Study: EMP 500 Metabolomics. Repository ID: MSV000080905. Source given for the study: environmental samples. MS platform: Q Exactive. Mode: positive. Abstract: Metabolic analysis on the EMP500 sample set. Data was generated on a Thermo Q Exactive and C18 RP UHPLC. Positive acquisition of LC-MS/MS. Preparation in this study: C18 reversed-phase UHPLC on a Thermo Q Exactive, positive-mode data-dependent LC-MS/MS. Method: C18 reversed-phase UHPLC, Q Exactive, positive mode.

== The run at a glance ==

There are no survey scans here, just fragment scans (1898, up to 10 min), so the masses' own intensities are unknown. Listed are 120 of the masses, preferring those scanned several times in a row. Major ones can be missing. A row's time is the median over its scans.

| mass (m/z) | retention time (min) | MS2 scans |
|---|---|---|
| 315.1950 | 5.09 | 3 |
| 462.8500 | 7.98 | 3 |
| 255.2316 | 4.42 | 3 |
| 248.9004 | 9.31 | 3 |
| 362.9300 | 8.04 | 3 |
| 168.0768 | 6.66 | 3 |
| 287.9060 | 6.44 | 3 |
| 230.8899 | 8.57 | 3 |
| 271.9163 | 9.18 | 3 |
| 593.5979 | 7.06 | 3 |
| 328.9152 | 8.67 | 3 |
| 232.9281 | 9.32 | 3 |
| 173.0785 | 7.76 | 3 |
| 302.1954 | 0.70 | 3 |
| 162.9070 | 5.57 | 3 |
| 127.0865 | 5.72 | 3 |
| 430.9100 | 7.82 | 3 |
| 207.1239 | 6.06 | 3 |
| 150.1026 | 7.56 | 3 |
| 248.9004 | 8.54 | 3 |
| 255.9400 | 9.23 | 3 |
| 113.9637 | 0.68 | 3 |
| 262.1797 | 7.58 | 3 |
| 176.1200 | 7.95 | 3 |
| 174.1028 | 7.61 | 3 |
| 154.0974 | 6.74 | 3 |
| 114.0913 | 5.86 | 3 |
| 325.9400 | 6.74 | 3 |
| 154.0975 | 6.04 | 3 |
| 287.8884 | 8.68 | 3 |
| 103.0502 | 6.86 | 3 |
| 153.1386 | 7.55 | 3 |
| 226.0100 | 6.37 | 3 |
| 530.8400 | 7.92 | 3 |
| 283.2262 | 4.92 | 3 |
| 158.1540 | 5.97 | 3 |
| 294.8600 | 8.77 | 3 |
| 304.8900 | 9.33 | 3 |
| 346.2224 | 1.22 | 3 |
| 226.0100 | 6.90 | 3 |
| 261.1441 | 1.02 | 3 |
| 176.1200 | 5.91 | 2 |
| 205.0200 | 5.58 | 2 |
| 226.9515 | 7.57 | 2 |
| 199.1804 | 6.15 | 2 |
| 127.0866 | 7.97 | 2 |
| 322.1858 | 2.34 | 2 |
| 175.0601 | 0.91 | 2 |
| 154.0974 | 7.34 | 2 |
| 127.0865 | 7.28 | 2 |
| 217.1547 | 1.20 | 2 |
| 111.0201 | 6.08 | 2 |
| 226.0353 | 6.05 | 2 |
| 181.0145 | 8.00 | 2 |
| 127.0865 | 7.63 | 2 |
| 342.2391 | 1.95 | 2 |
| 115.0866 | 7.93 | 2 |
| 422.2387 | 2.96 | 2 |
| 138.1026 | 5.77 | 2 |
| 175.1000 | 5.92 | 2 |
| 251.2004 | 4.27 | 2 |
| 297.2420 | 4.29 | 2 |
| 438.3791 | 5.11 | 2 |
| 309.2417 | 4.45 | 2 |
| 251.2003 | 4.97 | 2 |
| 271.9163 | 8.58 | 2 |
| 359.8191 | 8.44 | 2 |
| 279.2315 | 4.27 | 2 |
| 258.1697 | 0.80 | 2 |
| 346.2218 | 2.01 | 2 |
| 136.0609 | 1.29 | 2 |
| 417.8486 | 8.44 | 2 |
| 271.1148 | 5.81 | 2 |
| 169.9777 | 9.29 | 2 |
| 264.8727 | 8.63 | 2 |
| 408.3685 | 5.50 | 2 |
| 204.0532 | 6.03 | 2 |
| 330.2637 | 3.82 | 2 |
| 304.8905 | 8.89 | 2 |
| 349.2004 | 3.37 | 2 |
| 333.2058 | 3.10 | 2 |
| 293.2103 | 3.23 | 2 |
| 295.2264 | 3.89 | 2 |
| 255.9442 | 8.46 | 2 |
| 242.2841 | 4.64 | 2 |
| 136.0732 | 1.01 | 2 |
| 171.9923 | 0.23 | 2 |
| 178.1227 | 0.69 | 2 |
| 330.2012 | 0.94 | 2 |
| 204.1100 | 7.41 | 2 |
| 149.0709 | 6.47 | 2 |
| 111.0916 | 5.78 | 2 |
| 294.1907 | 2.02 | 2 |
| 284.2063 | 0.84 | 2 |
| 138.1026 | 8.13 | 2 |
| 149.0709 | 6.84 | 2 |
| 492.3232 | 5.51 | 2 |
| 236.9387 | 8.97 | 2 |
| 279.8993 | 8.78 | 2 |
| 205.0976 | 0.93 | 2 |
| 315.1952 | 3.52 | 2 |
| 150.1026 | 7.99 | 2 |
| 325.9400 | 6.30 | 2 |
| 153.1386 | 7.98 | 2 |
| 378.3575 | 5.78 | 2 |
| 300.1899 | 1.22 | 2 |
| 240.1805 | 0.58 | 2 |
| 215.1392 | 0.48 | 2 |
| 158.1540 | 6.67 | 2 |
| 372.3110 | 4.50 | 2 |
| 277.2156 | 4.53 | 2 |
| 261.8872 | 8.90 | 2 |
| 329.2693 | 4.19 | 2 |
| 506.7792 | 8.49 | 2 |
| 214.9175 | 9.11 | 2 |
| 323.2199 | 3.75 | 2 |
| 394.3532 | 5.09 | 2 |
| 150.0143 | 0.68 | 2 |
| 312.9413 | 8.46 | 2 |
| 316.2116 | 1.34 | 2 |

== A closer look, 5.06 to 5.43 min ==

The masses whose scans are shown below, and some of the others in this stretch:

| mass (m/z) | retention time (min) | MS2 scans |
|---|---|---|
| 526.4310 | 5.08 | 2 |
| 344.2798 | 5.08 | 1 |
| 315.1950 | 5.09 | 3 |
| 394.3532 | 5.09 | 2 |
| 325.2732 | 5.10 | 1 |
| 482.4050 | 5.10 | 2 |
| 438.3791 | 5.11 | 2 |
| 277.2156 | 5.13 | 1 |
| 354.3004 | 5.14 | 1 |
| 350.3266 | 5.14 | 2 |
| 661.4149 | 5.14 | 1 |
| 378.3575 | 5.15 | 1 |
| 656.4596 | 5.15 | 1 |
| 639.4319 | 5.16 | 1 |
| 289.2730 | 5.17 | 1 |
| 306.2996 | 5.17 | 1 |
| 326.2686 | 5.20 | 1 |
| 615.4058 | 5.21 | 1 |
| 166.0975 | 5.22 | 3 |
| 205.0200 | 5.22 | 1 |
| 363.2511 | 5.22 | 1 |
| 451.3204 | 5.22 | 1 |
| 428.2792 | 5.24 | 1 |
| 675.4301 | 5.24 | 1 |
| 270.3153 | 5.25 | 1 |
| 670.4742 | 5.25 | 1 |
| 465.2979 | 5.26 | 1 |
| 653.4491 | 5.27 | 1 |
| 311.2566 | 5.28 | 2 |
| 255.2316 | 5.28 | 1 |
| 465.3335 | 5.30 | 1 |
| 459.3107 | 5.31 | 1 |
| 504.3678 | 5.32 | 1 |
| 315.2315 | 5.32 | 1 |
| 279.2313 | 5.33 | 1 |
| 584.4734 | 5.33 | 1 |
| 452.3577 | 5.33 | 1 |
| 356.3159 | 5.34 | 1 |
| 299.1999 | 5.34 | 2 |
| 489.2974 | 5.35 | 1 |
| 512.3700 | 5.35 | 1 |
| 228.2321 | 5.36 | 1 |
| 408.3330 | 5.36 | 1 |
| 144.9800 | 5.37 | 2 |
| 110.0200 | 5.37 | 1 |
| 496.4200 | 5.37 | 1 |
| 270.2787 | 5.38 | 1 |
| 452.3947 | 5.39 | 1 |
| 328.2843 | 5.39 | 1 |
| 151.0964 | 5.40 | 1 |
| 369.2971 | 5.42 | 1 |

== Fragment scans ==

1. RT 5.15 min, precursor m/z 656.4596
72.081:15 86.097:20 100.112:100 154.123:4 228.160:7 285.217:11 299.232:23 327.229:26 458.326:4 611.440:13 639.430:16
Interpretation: C33H62N5O8+; most likely C33H58N4O8 as [M+NH4]+. No structure assigned. Likely class: Peptidomimetics.
Peak formulas, by exact mass:
  639.430: C33H59N4O8+ (loss of NH3)
  611.440: C32H59N4O7+ (loss of CH3NO)
  327.229: C17H31N2O4+
  285.217: C15H29N2O3+
  228.160: C12H22NO3+
  100.112: C6H14N+
  86.097: C5H12N+
  72.081: C4H10N+
Candidates for C33H58N4O8 [M+NH4]+, with the chance of each:
  CC(C)CC1NC(=O)C(C(C)C)NC(=O)CC(C)COC(=O)C(CC(C)C)N(C)C(=O)C(C(C)C)NC(=O)C(C(C)C)OC1=O 16%
  Sporidesmolide-I, CC(C)CC1N=C(O)C(C(C)C)N=C(O)C(C(C)C)OC(=O)C(CC(C)C)N(C)C(=O)C(C(C)C)N=C(O)C(C(C)C)OC1=O 7%
  none of these 77%

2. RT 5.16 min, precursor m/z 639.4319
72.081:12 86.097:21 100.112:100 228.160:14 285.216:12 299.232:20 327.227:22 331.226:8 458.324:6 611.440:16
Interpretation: Appears at about the same time as scan 1, and together they fit one molecule, C33H58N4O8, as [M+NH4]+ there and [M+H]+ here. That would make the ion C33H59N4O8+.
Peak formulas, by exact mass:
  611.440: C32H59N4O7+ (loss of CO)
  458.324: C23H44N3O6+ (loss of C10H15NO2)
  331.226: C21H31O3+
  327.227: C17H31N2O4+
  299.232: C16H31N2O3+
  228.160: C12H22NO3+
  100.112: C6H14N+
  86.097: C5H12N+
  72.081: C4H10N+

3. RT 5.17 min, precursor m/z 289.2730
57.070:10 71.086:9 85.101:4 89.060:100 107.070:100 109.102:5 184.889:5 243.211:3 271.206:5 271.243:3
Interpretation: C17H37O3+; most likely C17H36O3 as [M+H]+. No structure assigned.
Peak formulas, by exact mass:
  109.102: C8H13+
  107.070: C4H11O3+ (loss of C13H26)
  71.086: C5H11+
  57.070: C4H9+
Candidates for C17H36O3 [M+H]+, with the chance of each:
  2-(2-tridecoxyethoxy)ethanol, CCCCCCCCCCCCCOCCOCCO 41%
  2-[2-(11-methyldodecoxy)ethoxy]ethanol, CC(C)CCCCCCCCCCOCCOCCO 4%
  none of these 55%

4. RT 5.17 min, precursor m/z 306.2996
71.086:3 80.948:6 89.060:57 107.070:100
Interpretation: Comes out with scan 3, and together they fit one molecule, C17H36O3, as [M+H]+ there and [M+NH4]+ here. [M+NH4]+ of C17H36O3; a weak lead is 2-(2-tridecoxyethoxy)ethanol, CCCCCCCCCCCCCOCCOCCO or something close to it.
Peak formulas, by exact mass:
  107.070: C4H11O3+ (loss of C13H29N)

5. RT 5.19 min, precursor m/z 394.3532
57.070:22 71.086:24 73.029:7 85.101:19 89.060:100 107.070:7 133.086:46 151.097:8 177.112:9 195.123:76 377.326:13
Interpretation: C21H48NO5+; most likely C21H44O5 as [M+NH4]+. No structure assigned. Likely class: Organooxygen compounds.
Peak formulas, by exact mass:
  377.326: C21H45O5+ (loss of NH3)
  195.123: C8H19O5+ (loss of C13H29N)
  151.097: C6H15O4+
  107.070: C4H11O3+
  85.101: C6H13+
  73.029: C3H5O2+
  71.086: C5H11+
  57.070: C4H9+

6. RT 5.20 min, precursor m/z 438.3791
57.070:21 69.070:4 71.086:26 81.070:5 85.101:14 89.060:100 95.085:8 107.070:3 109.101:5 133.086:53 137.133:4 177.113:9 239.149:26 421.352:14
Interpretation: C23H52NO6+; most likely C23H48O6 as [M+NH4]+. No structure assigned. Likely class: Organooxygen compounds.
Peak formulas, by exact mass:
  421.352: C23H49O6+ (loss of NH3)
  239.149: C10H23O6+ (loss of C13H29N)
  137.133: C10H17+
  109.101: C8H13+
  95.085: C7H11+
  85.101: C6H13+
  81.070: C6H9+
  71.086: C5H11+
  69.070: C5H9+
  57.070: C4H9+

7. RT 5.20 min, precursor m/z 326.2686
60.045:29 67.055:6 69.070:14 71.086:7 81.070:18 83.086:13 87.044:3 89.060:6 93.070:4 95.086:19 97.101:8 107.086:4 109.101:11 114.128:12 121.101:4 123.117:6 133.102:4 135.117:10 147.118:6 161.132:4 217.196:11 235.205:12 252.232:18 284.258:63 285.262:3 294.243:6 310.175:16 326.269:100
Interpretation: Composition C19H36NO3+; not identified further.
Peak formulas, by exact mass:
  326.269: precursor
  294.243: C18H32NO2+ (loss of CH4O)
  284.258: C17H34NO2+ (loss of C2H2O)
  252.232: C16H30NO+ (loss of C3H6O2)
  235.205: C16H27O+ (loss of C3H9NO2)
  217.196: C16H25+
  161.132: C12H17+
  147.118: C11H15+
  135.117: C10H15+ (loss of C9H21NO3)
  133.102: C10H13+
  123.117: C9H15+
  121.101: C9H13+
  114.128: C7H16N+
  109.101: C8H13+
  107.086: C8H11+
  97.101: C7H13+
  95.086: C7H11+
  93.070: C7H9+
  87.044: C4H7O2+
  83.086: C6H11+
  81.070: C6H9+
  71.086: C5H11+
  69.070: C5H9+
  67.055: C5H7+
  60.045: C2H6NO+

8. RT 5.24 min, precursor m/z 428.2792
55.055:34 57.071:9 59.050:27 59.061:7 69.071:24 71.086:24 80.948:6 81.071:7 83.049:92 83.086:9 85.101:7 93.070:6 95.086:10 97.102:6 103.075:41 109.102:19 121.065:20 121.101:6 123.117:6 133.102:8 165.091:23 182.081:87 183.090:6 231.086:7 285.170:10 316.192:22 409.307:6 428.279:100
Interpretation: Best ion formula, uncertain: C26H38NO4+.
Peak formulas, by exact mass:
  428.279: precursor
  316.192: C19H26NO3+ (loss of C7H12O)
  182.081: C9H12NO3+
  165.091: C10H13O2+
  133.102: C10H13+
  123.117: C9H15+
  121.101: C9H13+
  121.065: C8H9O+
  109.102: C8H13+
  103.075: C5H11O2+
  97.102: C7H13+
  95.086: C7H11+
  93.070: C7H9+
  85.101: C6H13+
  83.086: C6H11+
  83.049: C5H7O+
  81.071: C6H9+
  71.086: C5H11+
  69.071: C5H9+
  59.050: C3H7O+
  57.071: C4H9+
  55.055: C4H7+

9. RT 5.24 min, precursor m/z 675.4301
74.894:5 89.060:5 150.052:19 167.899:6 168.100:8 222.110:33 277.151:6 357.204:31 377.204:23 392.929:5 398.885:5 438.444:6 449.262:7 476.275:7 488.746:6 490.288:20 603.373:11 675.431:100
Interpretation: C34H60N4NaO8+; most likely C34H60N4O8 as [M+Na]+. No structure assigned. Likely class: Peptidomimetics. Another ion of the same compound would help confirm this.
Peak formulas, by exact mass:
  675.431: precursor
  490.288: C24H41N3NaO6+ (loss of C10H19NO2)
  222.110: C10H17NNaO3+
  168.100: C7H15NNaO2+

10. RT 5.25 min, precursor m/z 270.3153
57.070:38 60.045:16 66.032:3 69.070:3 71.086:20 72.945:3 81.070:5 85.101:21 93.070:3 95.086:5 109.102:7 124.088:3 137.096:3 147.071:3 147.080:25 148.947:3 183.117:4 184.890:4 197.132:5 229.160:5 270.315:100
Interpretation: Composition C18H40N+; not identified further.
Peak formulas, by exact mass:
  270.315: precursor
  85.101: C6H13+ (loss of C12H27N)
  71.086: C5H11+ (loss of C13H29N)
  69.070: C5H9+
  57.070: C4H9+

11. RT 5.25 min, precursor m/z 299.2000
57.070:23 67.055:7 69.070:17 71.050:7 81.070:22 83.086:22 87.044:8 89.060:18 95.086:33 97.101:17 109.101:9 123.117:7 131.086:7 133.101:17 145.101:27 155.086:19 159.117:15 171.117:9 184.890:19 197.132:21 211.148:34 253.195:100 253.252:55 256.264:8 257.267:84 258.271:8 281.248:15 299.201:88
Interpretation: Composition C20H27O2+; not identified further.
Peak formulas, by exact mass:
  299.201: precursor
  253.195: C19H25+ (loss of CH2O2)
  211.148: C16H19+ (loss of C4H8O2)
  197.132: C15H17+ (loss of C5H10O2)
  171.117: C13H15+ (loss of C7H12O2)
  159.117: C12H15+ (loss of C8H12O2)
  155.086: C12H11+ (loss of C8H16O2)
  145.101: C11H13+ (loss of C9H14O2)
  133.101: C10H13+ (loss of C10H14O2)
  131.086: C10H11+ (loss of C10H16O2)
  123.117: C9H15+ (loss of C11H12O2)
  109.101: C8H13+ (loss of C12H14O2)
  97.101: C7H13+
  95.086: C7H11+
  87.044: C4H7O2+
  83.086: C6H11+
  81.070: C6H9+
  71.050: C4H7O+
  69.070: C5H9+
  67.055: C5H7+
  57.070: C4H9+
Candidates, with the chance of each:
  CC(C)c1ccc2c(c1)C(O)CC1C(C)(C(=O)O)CCCC21C as [M+H-H2O]+ 8%
  CC(C)(O)c1ccc2c(c1)CCC1C(C)(C(=O)O)CCCC21C as [M+H-H2O]+ 7%
  CC(C)c1ccc2c(c1)CC1OC(=O)C3(C)CCCC2(C)C13 as [M+H]+ 7%
  none of these 78%

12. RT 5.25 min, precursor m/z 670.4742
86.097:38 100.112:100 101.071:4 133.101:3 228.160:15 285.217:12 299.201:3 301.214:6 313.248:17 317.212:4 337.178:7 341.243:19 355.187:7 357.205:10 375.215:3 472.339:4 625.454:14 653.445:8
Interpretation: Appears at about the same time as scan 9, and together they fit one molecule, C34H60N4O8, as [M+Na]+ there and [M+NH4]+ here. So this ion is probably C34H64N5O8+.
Peak formulas, by exact mass:
  625.454: C33H61N4O7+ (loss of CH3NO)
  355.187: C17H27N2O6+
  341.243: C18H33N2O4+
  337.178: C17H25N2O5+
  301.214: C15H29N2O4+
  285.217: C15H29N2O3+
  228.160: C12H22NO3+
  100.112: C6H14N+
  86.097: C5H12N+
Candidates for C34H60N4O8 [M+NH4]+, with the chance of each:
  Sporidesmolide II, CCC(C)C1N=C(O)C(C(C)C)OC(=O)C(CC(C)C)N(C)C(=O)C(C(C)C)N=C(O)C(C(C)C)OC(=O)C(CC(C)C)N=C1O 26%
  none of these 74%

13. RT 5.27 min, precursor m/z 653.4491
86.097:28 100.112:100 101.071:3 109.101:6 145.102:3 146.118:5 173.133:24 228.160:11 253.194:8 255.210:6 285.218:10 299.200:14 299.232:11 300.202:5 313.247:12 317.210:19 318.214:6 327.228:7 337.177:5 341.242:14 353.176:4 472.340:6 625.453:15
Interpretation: Elutes with scan 9, and the two masses fit one molecule, C34H60N4O8, as [M+Na]+ there and [M+H]+ here. [M+H]+ of C34H60N4O8; a weak lead is Sporidesmolide II, CCC(C)C1N=C(O)C(C(C)C)OC(=O)C(CC(C)C)N(C)C(=O)C(C(C)C)N=C(O)C(C(C)C)OC(=O)C(CC(C)C)N=C1O or something close to it. Likely class: Peptidomimetics.
Peak formulas, by exact mass:
  625.453: C33H61N4O7+ (loss of CO)
  472.340: C24H46N3O6+ (loss of C10H15NO2)
  341.242: C18H33N2O4+
  337.177: C17H25N2O5+
  327.228: C17H31N2O4+
  299.232: C16H31N2O3+
  285.218: C15H29N2O3+
  255.210: C19H27+
  253.194: C19H25+
  228.160: C12H22NO3+
  173.133: C13H17+
  146.118: C7H16NO2+
  109.101: C8H13+
  100.112: C6H14N+
  86.097: C5H12N+

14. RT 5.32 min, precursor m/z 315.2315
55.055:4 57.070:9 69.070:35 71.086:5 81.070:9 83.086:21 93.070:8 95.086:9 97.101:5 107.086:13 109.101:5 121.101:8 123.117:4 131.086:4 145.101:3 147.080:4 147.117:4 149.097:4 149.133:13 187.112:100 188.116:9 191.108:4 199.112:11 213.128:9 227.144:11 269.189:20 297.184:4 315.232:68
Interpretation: Composition C21H31O2+; not identified further.
Peak formulas, by exact mass:
  315.232: precursor
  269.189: C19H25O+ (loss of C2H6O)
  227.144: C16H19O+ (loss of C5H12O)
  213.128: C15H17O+ (loss of C6H14O)
  199.112: C14H15O+ (loss of C7H16O)
  187.112: C13H15O+ (loss of C8H16O)
  149.133: C11H17+ (loss of C10H14O2)
  147.080: C10H11O+ (loss of C11H20O)
  123.117: C9H15+ (loss of C12H16O2)
  121.101: C9H13+ (loss of C12H18O2)
  109.101: C8H13+
  107.086: C8H11+
  97.101: C7H13+
  95.086: C7H11+
  93.070: C7H9+
  83.086: C6H11+
  81.070: C6H9+
  71.086: C5H11+
  69.070: C5H9+
  57.070: C4H9+
  55.055: C4H7+

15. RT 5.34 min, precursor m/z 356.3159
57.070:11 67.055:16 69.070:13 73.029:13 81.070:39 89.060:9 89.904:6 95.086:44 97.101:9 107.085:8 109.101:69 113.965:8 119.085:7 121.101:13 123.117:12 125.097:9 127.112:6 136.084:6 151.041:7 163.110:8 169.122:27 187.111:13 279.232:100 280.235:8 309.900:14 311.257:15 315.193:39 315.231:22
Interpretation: Composition C21H42NO3+; not identified further.
Peak formulas, by exact mass:
  311.257: C19H35O3+ (loss of C2H7N)
  279.232: C18H31O2+
  169.122: C10H17O2+ (loss of C11H25NO)
  127.112: C8H15O+
  125.097: C8H13O+
  123.117: C9H15+
  121.101: C9H13+
  119.085: C9H11+
  109.101: C8H13+
  107.085: C8H11+
  97.101: C7H13+
  95.086: C7H11+
  81.070: C6H9+
  73.029: C3H5O2+
  69.070: C5H9+
  67.055: C5H7+
  57.070: C4H9+

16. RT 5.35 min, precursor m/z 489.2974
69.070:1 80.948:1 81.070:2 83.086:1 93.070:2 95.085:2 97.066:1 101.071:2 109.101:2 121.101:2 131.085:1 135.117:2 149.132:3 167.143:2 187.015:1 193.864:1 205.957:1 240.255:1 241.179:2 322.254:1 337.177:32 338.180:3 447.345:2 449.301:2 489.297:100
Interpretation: Composition C30H42NaO4+; not identified further. Another ion of the same compound would help confirm this.
Peak formulas, by exact mass:
  489.297: precursor
  337.177: C20H26NaO3+ (loss of C10H16O)
  167.143: C11H19O+
  149.132: C11H17+
  135.117: C10H15+
  131.085: C10H11+
  121.101: C9H13+
  109.101: C8H13+
  95.085: C7H11+
  93.070: C7H9+
  83.086: C6H11+
  81.070: C6H9+
  69.070: C5H9+

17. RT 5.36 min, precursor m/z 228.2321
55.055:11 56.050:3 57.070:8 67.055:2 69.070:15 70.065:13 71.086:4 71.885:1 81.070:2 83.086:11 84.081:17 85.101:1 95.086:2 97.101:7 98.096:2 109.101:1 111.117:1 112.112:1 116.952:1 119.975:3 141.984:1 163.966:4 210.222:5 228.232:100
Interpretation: Composition C14H30NO+; not identified further.
Peak formulas, by exact mass:
  228.232: precursor
  210.222: C14H28N+ (loss of H2O)
  109.101: C8H13+
  98.096: C6H12N+ (loss of C8H18O)
  97.101: C7H13+ (loss of C7H17NO)
  95.086: C7H11+
  85.101: C6H13+ (loss of C8H17NO)
  84.081: C5H10N+ (loss of C9H20O)
  83.086: C6H11+ (loss of C8H19NO)
  81.070: C6H9+
  71.086: C5H11+ (loss of C9H19NO)
  70.065: C4H8N+ (loss of C10H22O)
  69.070: C5H9+ (loss of C9H21NO)
  67.055: C5H7+
  57.070: C4H9+ (loss of C10H21NO)
  56.050: C3H6N+ (loss of C11H24O)
  55.055: C4H7+ (loss of C10H23NO)

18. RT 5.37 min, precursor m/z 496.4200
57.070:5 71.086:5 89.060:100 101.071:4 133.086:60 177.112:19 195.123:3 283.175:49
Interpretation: C26H58NO7+; most likely C26H54O7 as [M+NH4]+. No structure assigned. Likely class: Organooxygen compounds.
Peak formulas, by exact mass:
  283.175: C12H27O7+
  71.086: C5H11+
  57.070: C4H9+

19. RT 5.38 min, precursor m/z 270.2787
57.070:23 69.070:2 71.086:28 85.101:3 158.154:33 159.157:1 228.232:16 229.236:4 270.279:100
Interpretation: C17H36NO+; most likely C17H35NO as [M+H]+. No structure assigned.
Peak formulas, by exact mass:
  270.279: precursor
  228.232: C14H30NO+ (loss of C3H6)
  158.154: C9H20NO+ (loss of C8H16)
  85.101: C6H13+ (loss of C11H23NO)
  71.086: C5H11+ (loss of C12H25NO)
  69.070: C5H9+
  57.070: C4H9+

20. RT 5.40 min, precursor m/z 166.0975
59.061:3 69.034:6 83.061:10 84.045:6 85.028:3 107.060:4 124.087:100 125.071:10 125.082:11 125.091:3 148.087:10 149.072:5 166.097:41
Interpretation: C8H12N3O+; most likely C8H11N3O as [M+H]+. No structure assigned.
Peak formulas, by exact mass:
  166.097: precursor
  149.072: C8H9N2O+ (loss of NH3)
  148.087: C8H10N3+ (loss of H2O)
  125.071: C6H9N2O+ (loss of C2H3N)
  124.087: C6H10N3+ (loss of C2H2O)
  84.045: C4H6NO+ (loss of C4H6N2)
  83.061: C4H7N2+ (loss of C4H5NO)
  69.034: C4H5O+ (loss of C4H7N3)
Candidates for C8H11N3O [M+H]+, with the chance of each:
  N-(2,5-dimethylpyrimidin-4-yl)acetamide, CC(=O)Nc1nc(C)ncc1C (in silico) 9%
  CC(=O)Nc1cnc(C)nc1C (in silico) 4%
  CC(=O)Nc1nc(C)cnc1C (in silico) 4%
  none of these 83%

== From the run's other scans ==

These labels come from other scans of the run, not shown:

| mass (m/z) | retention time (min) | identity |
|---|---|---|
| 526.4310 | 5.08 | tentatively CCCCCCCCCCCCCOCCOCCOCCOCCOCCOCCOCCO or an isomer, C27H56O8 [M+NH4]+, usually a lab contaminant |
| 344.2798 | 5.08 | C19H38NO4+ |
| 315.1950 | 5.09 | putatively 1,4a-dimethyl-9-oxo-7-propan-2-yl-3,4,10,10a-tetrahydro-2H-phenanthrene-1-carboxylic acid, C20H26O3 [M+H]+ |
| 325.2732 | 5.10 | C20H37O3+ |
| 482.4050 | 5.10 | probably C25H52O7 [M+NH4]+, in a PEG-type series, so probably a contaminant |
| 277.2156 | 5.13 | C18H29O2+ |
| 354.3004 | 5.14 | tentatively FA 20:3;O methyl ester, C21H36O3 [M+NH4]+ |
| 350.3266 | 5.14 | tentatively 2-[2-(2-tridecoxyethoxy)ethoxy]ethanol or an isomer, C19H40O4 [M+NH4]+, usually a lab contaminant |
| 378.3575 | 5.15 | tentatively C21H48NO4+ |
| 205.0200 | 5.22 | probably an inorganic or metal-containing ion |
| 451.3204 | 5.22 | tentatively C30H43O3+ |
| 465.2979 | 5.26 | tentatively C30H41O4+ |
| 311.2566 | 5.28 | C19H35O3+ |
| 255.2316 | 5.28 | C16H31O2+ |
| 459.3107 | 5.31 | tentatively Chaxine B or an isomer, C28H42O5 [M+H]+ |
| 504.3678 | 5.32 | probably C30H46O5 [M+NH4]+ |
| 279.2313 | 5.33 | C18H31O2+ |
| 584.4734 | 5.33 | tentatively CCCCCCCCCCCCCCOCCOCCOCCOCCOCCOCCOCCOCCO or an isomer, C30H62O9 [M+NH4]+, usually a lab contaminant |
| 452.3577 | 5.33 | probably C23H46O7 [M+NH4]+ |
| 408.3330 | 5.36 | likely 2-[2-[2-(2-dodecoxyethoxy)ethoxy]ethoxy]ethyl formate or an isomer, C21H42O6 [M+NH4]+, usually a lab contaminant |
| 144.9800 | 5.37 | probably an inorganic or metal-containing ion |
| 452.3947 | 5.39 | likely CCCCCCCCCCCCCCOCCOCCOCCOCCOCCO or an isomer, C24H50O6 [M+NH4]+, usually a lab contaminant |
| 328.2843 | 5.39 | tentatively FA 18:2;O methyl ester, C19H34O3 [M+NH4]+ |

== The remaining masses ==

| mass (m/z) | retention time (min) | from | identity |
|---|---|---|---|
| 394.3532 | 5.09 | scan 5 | probably C21H44O5 [M+NH4]+, in a PEG-type series, so probably a contaminant |
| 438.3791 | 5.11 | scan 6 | probably C23H48O6 [M+NH4]+, in a PEG-type series, so probably a contaminant |
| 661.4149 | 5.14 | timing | probably [M+Na]+ of the molecule that gives 639.4319 (C33H58N4O8) |
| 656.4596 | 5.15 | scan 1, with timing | probably [M+NH4]+ of the molecule that gives 639.4319 (C33H58N4O8) |
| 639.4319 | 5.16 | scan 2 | probably C33H58N4O8 [M+H]+ |
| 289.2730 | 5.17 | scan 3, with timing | probably [M+H]+ of the molecule that gives 306.2996 (tentatively 2-(2-tridecoxyethoxy)ethanol or an isomer), usually a lab contaminant |
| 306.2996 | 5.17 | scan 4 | tentatively 2-(2-tridecoxyethoxy)ethanol or an isomer, C17H36O3 [M+NH4]+, usually a lab contaminant |
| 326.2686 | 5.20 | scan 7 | C19H36NO3+ |
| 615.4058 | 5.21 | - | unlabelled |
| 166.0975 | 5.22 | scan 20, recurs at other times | probably C8H11N3O [M+H]+ (perhaps background, or a peak's tail) |
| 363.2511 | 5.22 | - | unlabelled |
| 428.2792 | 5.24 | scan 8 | tentatively C26H38NO4+ |
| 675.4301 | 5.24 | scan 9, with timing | probably [M+Na]+ of the molecule that gives 653.4491 (tentatively Sporidesmolide II or an isomer) |
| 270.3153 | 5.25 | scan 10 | C18H40N+ |
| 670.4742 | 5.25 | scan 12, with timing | probably [M+NH4]+ of the molecule that gives 653.4491 (tentatively Sporidesmolide II or an isomer) |
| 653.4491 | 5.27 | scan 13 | tentatively Sporidesmolide II or an isomer, C34H60N4O8 [M+H]+ |
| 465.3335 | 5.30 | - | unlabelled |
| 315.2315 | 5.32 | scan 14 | C21H31O2+ |
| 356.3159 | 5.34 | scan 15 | C21H42NO3+ |
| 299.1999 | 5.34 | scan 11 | C20H27O2+ |
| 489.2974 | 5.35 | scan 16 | probably C30H42NaO4+ |
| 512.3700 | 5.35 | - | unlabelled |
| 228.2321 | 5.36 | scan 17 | C14H30NO+ |
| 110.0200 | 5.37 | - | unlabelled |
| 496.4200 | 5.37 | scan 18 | probably C26H54O7 [M+NH4]+, in a PEG-type series, so probably a contaminant |
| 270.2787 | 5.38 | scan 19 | probably C17H35NO [M+H]+ |
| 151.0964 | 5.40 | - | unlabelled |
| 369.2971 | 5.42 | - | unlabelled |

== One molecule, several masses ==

- At 5.16 min, 3 masses probably come from one molecule, C33H58N4O8: 639.4319 [M+H]+, 661.4149 [M+Na]+ and 656.4596 [M+NH4]+.
- At 5.17 min, 2 masses probably come from one molecule, tentatively 2-(2-tridecoxyethoxy)ethanol or an isomer (C17H36O3), usually a lab contaminant: 306.2996 [M+NH4]+ and 289.2730 [M+H]+.
- At 5.27 min, 3 masses probably come from one molecule, tentatively Sporidesmolide II or an isomer (C34H60N4O8): 653.4491 [M+H]+, 675.4301 [M+Na]+ and 670.4742 [M+NH4]+.